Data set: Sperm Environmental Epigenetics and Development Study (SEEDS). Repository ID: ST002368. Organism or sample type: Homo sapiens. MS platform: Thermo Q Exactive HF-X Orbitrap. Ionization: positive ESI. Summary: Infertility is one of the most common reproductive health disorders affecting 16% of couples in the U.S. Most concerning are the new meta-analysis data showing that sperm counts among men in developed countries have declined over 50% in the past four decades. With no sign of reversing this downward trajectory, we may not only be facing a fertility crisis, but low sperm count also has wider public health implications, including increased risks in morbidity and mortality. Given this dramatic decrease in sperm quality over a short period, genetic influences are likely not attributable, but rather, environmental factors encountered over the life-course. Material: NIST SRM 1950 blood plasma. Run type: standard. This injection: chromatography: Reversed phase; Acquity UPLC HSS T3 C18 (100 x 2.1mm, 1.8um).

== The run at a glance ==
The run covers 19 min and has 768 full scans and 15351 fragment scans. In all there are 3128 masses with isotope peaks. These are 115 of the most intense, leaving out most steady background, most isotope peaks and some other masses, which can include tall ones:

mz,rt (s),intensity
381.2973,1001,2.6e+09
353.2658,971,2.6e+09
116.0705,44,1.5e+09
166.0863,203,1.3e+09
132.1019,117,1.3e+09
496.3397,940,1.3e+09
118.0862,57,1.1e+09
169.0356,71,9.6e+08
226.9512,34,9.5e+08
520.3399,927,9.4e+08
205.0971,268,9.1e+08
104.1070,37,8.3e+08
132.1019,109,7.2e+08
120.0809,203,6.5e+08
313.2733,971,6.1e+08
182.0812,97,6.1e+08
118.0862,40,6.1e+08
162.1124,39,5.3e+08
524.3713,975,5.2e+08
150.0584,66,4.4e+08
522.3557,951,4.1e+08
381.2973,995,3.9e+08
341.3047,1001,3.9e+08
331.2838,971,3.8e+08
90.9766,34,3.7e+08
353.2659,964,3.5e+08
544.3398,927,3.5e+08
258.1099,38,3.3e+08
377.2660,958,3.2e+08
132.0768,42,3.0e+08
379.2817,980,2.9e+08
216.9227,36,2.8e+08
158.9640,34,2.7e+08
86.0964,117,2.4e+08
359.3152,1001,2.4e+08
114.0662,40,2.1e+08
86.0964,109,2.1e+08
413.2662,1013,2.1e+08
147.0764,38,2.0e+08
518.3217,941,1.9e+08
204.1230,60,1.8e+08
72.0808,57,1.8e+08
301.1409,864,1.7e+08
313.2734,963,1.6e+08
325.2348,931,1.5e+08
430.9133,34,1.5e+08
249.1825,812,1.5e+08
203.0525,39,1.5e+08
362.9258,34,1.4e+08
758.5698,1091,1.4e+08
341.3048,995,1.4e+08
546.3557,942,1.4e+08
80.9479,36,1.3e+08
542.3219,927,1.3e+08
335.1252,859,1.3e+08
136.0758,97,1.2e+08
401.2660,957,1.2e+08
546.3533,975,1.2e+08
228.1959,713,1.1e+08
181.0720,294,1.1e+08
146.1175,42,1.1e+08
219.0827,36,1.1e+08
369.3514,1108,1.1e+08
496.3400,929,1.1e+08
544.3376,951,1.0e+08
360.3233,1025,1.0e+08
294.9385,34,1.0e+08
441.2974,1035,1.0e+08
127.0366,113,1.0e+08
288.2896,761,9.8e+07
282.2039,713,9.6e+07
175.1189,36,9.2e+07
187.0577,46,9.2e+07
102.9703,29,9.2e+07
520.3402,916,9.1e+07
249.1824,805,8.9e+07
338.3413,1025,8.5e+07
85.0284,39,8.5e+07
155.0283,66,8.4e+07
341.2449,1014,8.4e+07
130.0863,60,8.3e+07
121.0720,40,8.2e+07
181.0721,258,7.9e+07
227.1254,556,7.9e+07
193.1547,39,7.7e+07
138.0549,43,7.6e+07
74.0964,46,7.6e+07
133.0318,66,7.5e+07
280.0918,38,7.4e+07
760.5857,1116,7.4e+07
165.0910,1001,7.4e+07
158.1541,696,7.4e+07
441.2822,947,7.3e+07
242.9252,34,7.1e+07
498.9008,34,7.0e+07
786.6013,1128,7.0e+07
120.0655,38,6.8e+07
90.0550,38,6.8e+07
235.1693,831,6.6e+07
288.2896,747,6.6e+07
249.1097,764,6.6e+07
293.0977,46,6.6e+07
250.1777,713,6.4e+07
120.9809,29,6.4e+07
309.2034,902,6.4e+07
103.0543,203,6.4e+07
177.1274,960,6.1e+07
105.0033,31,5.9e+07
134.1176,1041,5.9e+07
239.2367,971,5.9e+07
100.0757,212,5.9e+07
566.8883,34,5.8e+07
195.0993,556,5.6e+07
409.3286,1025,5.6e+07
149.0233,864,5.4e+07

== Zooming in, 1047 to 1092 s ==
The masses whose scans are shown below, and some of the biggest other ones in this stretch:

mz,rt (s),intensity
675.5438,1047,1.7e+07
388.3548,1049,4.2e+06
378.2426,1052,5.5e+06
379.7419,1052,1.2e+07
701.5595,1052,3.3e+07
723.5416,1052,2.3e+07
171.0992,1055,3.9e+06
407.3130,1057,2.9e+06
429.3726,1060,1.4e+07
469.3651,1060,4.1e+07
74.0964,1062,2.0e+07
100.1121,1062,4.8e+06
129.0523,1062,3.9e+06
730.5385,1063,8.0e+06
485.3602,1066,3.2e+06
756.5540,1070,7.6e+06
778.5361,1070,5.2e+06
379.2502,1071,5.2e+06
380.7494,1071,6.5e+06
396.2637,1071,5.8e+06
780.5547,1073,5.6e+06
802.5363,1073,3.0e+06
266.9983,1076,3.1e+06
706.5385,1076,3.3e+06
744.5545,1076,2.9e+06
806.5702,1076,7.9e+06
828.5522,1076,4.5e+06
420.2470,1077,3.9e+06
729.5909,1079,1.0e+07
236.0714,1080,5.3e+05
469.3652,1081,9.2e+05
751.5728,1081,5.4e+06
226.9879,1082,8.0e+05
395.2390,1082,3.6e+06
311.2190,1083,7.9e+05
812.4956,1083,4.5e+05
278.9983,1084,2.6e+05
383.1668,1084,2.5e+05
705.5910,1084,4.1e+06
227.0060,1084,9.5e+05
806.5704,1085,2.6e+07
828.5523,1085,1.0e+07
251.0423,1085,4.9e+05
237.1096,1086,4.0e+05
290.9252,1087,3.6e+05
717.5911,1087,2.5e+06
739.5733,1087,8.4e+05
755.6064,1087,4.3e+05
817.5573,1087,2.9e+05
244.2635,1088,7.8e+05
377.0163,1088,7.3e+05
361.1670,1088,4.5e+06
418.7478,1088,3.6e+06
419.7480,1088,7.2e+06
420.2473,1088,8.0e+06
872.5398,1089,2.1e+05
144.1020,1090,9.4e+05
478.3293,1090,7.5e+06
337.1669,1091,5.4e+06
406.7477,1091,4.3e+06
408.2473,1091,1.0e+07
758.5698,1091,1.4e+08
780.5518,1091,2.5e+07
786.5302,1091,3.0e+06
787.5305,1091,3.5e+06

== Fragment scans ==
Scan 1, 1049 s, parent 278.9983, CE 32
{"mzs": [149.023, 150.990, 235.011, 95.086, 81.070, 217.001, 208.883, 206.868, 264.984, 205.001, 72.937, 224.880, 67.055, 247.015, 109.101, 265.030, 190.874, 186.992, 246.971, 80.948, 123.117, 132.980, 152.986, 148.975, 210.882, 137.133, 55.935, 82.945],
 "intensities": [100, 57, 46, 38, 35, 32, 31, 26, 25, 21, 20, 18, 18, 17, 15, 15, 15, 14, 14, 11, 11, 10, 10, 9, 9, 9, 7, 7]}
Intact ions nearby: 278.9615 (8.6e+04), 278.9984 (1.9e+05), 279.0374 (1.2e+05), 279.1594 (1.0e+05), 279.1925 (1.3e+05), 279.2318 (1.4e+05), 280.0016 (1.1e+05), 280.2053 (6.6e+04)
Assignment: Likely inorganic or metal-containing ion. Confidence 0.80. The spectrum may be mixed.

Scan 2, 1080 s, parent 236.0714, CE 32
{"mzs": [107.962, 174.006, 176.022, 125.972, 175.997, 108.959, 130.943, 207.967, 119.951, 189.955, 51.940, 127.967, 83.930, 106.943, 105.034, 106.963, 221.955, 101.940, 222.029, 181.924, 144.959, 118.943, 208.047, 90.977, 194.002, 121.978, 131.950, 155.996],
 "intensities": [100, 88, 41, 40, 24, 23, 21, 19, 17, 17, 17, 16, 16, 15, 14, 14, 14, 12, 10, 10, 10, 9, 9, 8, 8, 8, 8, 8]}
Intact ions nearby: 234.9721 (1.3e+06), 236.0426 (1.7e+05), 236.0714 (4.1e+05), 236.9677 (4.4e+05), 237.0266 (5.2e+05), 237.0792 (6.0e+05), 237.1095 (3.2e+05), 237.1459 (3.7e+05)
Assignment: Not annotated. The spectrum may be mixed.

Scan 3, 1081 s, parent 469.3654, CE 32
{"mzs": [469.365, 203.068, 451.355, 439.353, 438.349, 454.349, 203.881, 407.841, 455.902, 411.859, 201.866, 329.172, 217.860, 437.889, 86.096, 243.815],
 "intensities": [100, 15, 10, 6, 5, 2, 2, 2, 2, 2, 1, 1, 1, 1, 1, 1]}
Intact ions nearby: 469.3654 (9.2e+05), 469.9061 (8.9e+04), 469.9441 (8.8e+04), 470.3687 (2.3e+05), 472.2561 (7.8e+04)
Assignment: Mass differences fit H2O to 451.355. Small ions: 86.096 C5H12N+.

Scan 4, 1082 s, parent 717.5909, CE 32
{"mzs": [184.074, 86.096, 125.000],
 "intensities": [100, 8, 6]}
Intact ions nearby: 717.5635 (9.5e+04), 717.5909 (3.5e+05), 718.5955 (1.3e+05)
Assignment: [M+H]+ of SM 35:1;O2, C40H81N2O6P (rule-based lipid annotation).
Peak assignments:
184.074 C5H15NO4P+
125.000 C2H6O4P+
86.096 C5H12N+

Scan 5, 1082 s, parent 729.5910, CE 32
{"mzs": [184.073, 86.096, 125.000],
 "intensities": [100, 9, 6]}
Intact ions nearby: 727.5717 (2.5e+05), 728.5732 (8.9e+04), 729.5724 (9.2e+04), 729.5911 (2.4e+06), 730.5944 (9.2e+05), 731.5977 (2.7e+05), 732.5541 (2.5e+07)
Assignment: Lipid: SM 36:2;O2 (C41H81N2O6P, [M+H]+).
Peak assignments:
184.073 C5H15NO4P+
125.000 C2H6O4P+
86.096 C5H12N+

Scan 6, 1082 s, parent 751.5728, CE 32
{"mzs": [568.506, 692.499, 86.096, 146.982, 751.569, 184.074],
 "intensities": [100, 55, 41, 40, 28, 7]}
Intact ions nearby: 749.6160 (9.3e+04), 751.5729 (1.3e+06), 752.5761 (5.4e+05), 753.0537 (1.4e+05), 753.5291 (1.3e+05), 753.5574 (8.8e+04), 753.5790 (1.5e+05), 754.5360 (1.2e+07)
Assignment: Ion C41H81N2NaO6P+, likely [M+Na]+ of C41H81N2O6P; structure open. Confidence 0.98.
Peak assignments:
751.569 C41H81N2NaO6P+ precursor
692.499 C38H72NNaO6P+
568.506 C36H67NNaO2+
146.982 C2H5NaO4P+
86.096 C5H12N+

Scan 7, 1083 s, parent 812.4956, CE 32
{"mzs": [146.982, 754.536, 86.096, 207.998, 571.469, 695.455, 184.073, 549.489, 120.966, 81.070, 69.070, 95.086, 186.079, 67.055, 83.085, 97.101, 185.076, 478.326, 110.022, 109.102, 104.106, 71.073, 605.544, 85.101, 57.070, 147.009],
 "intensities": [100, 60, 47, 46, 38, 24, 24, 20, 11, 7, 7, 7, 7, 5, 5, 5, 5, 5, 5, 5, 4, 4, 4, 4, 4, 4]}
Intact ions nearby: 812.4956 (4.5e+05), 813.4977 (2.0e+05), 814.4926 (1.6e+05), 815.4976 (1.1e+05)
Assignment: Small ions: 95.086 C7H11+, 86.096 C5H12N+, 83.085 C6H11+, 81.070 C6H9+, 69.070 C5H9+, 67.055 C5H7+.

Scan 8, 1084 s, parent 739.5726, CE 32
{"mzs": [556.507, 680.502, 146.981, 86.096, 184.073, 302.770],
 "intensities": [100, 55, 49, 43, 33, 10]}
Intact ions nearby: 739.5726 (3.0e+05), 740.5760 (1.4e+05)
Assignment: Appears at about the same time as scan 4, and together they fit one molecule, C40H81N2O6P, as [M+H]+ there and [M+Na]+ here. [M+Na]+ of SM 35:1;O2, C40H81N2O6P. Confidence 0.93.
Peak assignments:
556.507 C35H67NNaO2+
146.981 C2H5NaO4P+
86.096 C5H12N+

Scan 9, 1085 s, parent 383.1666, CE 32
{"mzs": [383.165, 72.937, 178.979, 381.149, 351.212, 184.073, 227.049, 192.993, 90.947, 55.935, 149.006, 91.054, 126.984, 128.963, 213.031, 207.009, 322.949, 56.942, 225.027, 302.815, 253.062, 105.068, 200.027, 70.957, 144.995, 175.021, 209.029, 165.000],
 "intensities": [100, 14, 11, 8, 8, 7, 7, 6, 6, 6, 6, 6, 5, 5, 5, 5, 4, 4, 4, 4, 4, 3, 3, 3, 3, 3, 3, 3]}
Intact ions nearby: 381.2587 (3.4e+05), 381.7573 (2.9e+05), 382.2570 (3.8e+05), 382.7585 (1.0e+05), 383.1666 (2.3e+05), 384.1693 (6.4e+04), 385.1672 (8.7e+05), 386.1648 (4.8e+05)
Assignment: Small ions: 91.054 C7H7+.

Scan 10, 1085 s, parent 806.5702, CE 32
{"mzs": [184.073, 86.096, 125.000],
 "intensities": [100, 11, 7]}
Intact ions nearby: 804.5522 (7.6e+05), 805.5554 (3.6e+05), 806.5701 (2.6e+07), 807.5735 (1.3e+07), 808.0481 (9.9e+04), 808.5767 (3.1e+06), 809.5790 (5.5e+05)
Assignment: [M+H]+ of PC 38:6, C46H80NO8P. Confidence 0.98.
Peak assignments:
184.073 C5H15NO4P+
125.000 C2H6O4P+
86.096 C5H12N+

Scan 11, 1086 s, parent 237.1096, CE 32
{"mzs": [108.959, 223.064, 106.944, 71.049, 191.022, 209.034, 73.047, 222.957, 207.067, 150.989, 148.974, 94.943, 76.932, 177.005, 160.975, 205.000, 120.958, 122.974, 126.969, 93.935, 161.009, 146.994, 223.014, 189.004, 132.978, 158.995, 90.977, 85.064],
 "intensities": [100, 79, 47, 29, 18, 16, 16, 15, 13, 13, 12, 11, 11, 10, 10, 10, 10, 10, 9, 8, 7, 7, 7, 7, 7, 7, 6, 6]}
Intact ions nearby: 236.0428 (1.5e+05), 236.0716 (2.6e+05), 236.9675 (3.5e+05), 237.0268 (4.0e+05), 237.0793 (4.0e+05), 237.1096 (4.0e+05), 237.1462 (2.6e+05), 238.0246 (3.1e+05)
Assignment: Small ions: 71.049 C4H7O+. The spectrum may be mixed.

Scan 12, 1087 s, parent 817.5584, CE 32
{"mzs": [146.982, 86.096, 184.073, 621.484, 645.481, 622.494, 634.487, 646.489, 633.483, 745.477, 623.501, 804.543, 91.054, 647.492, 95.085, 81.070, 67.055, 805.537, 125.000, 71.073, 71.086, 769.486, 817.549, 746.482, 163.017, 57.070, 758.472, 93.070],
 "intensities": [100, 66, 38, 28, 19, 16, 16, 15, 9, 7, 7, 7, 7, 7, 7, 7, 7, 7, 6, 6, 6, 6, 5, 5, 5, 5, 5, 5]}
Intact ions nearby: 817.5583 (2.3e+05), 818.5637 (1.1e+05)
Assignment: Small ions: 95.085 C7H11+, 91.054 C7H7+, 86.096 C5H12N+, 81.070 C6H9+, 71.086 C5H11+, 67.055 C5H7+, 57.070 C4H9+.

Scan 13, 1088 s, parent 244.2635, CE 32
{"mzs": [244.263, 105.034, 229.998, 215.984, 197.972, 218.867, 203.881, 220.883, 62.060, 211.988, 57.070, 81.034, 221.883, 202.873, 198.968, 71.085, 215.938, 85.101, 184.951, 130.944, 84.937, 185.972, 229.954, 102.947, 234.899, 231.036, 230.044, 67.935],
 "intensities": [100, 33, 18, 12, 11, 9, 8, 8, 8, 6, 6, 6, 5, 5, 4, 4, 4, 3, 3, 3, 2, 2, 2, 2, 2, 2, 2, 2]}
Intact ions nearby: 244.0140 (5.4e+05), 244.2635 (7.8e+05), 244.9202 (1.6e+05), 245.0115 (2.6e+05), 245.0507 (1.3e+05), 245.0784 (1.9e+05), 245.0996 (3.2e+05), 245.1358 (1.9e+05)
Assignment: Ion C15H34NO+, likely [M+H]+ of C15H33NO; structure open. The spectrum may be mixed.

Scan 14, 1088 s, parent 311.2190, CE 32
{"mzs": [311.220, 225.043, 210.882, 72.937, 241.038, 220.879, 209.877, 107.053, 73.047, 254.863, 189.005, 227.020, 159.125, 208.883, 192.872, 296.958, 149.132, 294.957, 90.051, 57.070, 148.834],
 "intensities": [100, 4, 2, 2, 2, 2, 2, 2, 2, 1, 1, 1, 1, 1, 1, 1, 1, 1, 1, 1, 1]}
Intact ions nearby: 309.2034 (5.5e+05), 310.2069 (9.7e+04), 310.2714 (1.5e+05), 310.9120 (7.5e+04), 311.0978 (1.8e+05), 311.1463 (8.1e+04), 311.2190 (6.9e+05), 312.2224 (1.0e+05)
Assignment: Likely magnesium adduct ion: MgC18H32ONa+. A better scan would help confirm this. Confidence 0.95.

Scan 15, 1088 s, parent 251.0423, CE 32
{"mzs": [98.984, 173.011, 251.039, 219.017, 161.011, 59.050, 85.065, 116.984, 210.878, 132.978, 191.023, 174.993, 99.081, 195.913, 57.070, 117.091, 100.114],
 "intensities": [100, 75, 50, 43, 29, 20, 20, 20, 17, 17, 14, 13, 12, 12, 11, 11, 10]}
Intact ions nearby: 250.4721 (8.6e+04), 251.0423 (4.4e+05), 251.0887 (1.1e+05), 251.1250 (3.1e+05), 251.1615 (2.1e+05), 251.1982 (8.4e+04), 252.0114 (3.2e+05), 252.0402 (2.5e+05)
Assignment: Mass differences fit CH4O to 219.017. Small ions: 85.065 C5H9O+, 59.050 C3H7O+, 57.070 C4H9+. Ranked ion formulas (unconfirmed): C7H12N2O6P+ 0.08. The spectrum may be mixed.

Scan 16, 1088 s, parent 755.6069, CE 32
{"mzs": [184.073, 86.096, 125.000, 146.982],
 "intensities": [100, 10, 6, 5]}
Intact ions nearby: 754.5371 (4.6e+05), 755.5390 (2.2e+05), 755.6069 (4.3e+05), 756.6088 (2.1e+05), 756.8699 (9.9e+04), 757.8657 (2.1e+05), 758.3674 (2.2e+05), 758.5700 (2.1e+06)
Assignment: Likely the lipid SM 38:3;O2 (C43H83N2O6P, [M+H]+). A better scan would help confirm this. Confidence 0.90.
Peak assignments:
184.073 C5H15NO4P+
125.000 C2H6O4P+
86.096 C5H12N+

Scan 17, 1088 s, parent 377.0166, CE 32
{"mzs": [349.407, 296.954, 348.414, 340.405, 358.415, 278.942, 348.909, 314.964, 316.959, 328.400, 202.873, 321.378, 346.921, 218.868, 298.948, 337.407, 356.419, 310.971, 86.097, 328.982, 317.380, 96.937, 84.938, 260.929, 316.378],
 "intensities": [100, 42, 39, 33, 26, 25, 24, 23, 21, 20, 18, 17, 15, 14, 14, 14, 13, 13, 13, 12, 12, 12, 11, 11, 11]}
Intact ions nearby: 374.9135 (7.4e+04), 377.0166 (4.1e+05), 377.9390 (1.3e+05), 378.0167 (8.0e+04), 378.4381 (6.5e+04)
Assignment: Likely inorganic or metal-containing ion. A better scan would help confirm this. Confidence 0.78.

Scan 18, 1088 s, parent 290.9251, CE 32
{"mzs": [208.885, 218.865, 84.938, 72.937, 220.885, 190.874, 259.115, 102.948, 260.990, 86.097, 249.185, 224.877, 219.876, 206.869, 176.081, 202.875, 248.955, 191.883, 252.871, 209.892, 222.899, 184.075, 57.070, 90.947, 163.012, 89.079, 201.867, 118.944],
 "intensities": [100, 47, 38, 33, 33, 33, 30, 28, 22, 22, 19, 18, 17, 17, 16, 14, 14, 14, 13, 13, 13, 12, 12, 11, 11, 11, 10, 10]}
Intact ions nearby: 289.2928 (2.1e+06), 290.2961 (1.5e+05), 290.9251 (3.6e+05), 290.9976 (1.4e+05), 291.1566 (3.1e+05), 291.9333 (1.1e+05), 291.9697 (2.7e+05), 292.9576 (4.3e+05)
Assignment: Likely inorganic or metal-containing ion. Confidence 0.80. The spectrum may be mixed.

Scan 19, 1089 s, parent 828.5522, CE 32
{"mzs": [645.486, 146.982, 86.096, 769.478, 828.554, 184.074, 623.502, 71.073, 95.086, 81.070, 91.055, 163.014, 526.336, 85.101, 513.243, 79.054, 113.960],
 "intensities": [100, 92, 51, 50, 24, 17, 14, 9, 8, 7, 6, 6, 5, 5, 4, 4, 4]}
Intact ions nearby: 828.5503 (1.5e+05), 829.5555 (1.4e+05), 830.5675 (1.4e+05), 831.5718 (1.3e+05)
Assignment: Comes out with scan 10, and the two masses fit one molecule, C46H80NO8P, as [M+H]+ there and [M+Na]+ here. That would make the ion C46H80NNaO8P+.
Peak assignments:
828.554 C46H80NNaO8P+ precursor
769.478 C43H71NaO8P+
184.074 C5H15NO4P+
146.982 C2H5NaO4P+
95.086 C7H11+
91.055 C7H7+
86.096 C5H12N+
85.101 C6H13+
81.070 C6H9+
79.054 C6H7+

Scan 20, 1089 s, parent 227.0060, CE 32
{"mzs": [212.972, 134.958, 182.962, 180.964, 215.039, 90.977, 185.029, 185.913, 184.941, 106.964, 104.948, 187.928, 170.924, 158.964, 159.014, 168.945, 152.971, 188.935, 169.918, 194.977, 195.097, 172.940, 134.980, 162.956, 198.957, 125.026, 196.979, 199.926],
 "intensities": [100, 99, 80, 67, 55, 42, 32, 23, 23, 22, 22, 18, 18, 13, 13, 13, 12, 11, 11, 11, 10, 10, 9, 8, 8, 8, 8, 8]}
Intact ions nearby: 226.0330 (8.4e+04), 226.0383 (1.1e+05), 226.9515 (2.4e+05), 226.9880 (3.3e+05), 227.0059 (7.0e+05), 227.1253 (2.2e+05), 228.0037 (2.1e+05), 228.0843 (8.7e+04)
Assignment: Likely inorganic or metal-containing ion. Confidence 0.80. The spectrum may be mixed.

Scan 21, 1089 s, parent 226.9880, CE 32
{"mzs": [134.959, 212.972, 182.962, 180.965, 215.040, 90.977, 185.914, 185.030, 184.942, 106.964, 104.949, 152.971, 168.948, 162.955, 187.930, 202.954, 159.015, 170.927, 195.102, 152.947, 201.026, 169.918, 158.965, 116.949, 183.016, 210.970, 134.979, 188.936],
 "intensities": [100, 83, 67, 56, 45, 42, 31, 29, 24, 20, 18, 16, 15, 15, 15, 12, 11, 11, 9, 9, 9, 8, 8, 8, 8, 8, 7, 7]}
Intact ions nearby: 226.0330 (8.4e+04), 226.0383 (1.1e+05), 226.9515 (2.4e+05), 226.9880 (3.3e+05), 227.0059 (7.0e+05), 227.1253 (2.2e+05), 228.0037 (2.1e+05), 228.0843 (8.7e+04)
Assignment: Likely inorganic or metal-containing ion. Confidence 0.80. The spectrum may be mixed.

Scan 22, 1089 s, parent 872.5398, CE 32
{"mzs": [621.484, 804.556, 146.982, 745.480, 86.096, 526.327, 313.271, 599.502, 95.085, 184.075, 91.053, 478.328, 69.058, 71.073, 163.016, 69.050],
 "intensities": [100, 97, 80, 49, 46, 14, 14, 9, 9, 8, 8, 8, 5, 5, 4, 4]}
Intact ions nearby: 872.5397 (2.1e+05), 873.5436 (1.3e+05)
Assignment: Small ions: 95.085 C7H11+, 86.096 C5H12N+.

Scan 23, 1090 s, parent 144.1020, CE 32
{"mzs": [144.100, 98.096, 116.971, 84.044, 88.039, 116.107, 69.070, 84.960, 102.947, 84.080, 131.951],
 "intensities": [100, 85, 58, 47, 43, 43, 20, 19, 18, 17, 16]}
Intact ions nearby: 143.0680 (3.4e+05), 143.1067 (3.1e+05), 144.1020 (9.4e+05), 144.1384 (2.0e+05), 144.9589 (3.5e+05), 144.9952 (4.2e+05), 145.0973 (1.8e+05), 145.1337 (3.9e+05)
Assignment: Mass differences fit CO to 116.107, CH2O2 to 98.096, C4H8 to 88.039, C2H5NO2 to 69.070. Small ions: 116.107 C6H14NO+, 98.096 C6H12N+, 88.039 C3H6NO2+, 84.080 C5H10N+, 84.044 C4H6NO+, 69.070 C5H9+.

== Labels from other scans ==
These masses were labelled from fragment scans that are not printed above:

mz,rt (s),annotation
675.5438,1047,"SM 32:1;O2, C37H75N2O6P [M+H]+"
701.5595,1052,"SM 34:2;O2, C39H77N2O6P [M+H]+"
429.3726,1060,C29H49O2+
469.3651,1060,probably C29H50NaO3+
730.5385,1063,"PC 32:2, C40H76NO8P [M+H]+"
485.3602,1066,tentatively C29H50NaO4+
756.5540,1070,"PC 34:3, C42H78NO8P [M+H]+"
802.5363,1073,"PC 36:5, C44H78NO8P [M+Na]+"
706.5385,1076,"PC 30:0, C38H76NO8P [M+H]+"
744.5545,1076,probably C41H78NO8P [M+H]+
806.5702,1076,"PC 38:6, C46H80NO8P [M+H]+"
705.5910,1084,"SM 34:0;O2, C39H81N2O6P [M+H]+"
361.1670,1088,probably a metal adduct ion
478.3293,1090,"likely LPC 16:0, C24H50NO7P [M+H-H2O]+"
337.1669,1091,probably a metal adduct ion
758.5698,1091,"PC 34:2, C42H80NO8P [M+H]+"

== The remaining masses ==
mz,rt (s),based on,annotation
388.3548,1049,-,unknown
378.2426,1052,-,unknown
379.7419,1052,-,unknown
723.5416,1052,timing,probably [M+Na]+ of the molecule that gives 701.5595 (SM 34:2;O2)
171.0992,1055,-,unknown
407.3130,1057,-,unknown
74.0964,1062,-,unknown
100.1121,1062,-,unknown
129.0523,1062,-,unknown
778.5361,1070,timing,probably [M+Na]+ of the molecule that gives 756.5540 (PC 34:3)
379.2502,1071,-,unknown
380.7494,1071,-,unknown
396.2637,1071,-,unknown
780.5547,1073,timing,probably [M+H]+ of the molecule that gives 802.5363 (PC 36:5)
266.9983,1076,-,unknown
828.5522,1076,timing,probably [M+Na]+ of the molecule that gives 806.5702 (PC 38:6)
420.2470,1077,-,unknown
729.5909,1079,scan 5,"SM 36:2;O2, C41H81N2O6P [M+H]+"
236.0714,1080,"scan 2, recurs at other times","unknown (perhaps background, or a peak's tail)"
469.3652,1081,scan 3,unknown
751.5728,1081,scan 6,probably C41H81N2O6P [M+Na]+
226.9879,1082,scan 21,probably an inorganic or metal-containing ion
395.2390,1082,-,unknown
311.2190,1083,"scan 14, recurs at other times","probably a magnesium adduct ion (perhaps background, or a peak's tail)"
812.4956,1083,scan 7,unknown
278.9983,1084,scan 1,probably an inorganic or metal-containing ion
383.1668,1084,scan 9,unknown
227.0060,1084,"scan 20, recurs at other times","probably an inorganic or metal-containing ion (perhaps background, or a peak's tail)"
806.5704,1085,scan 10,"PC 38:6, C46H80NO8P [M+H]+"
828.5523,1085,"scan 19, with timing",probably [M+Na]+ of the molecule that gives 806.5704 (PC 38:6)
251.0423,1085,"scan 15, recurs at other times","unknown (perhaps background, or a peak's tail)"
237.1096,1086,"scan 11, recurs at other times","unknown (perhaps background, or a peak's tail)"
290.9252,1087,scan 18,probably an inorganic or metal-containing ion
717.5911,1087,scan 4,"SM 35:1;O2, C40H81N2O6P [M+H]+"
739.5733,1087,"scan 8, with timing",probably [M+Na]+ of the molecule that gives 717.5911 (SM 35:1;O2)
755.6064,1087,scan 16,"likely SM 38:3;O2, C43H83N2O6P [M+H]+"
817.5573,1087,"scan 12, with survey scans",probably an isotope peak of 816.5519
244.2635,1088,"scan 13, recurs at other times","probably C15H33NO [M+H]+ (the spectrum may be mixed) (perhaps background, or a peak's tail)"
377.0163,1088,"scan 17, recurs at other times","probably an inorganic or metal-containing ion (perhaps background, or a peak's tail)"
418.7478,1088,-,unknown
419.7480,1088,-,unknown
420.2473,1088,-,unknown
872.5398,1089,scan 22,unknown
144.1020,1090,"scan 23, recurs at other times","unknown (perhaps background, or a peak's tail)"
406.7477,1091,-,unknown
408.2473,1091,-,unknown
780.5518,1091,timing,probably [M+Na]+ of the molecule that gives 758.5698 (PC 34:2)
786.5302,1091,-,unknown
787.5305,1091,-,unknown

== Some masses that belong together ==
- At 1052 s, 2 masses probably come from one molecule, SM 34:2;O2 (C39H77N2O6P): 701.5595 [M+H]+ and 723.5416 [M+Na]+.
- At 1070 s, 2 masses probably come from one molecule, PC 34:3 (C42H78NO8P): 756.5540 [M+H]+ and 778.5361 [M+Na]+.
- At 1073 s, 2 masses probably come from one molecule, PC 36:5 (C44H78NO8P): 802.5363 [M+Na]+ and 780.5547 [M+H]+.
- At 1076 s, 2 masses probably come from one molecule, PC 38:6 (C46H80NO8P): 806.5702 [M+H]+ and 828.5522 [M+Na]+.
- At 1085 s, 2 masses probably come from one molecule, PC 38:6 (C46H80NO8P): 806.5704 [M+H]+ and 828.5523 [M+Na]+.
- At 1087 s, 2 masses probably come from one molecule, SM 35:1;O2 (C40H81N2O6P): 717.5911 [M+H]+ and 739.5733 [M+Na]+.
- At 1091 s, 2 masses probably come from one molecule, PC 34:2 (C42H80NO8P): 758.5698 [M+H]+ and 780.5518 [M+Na]+.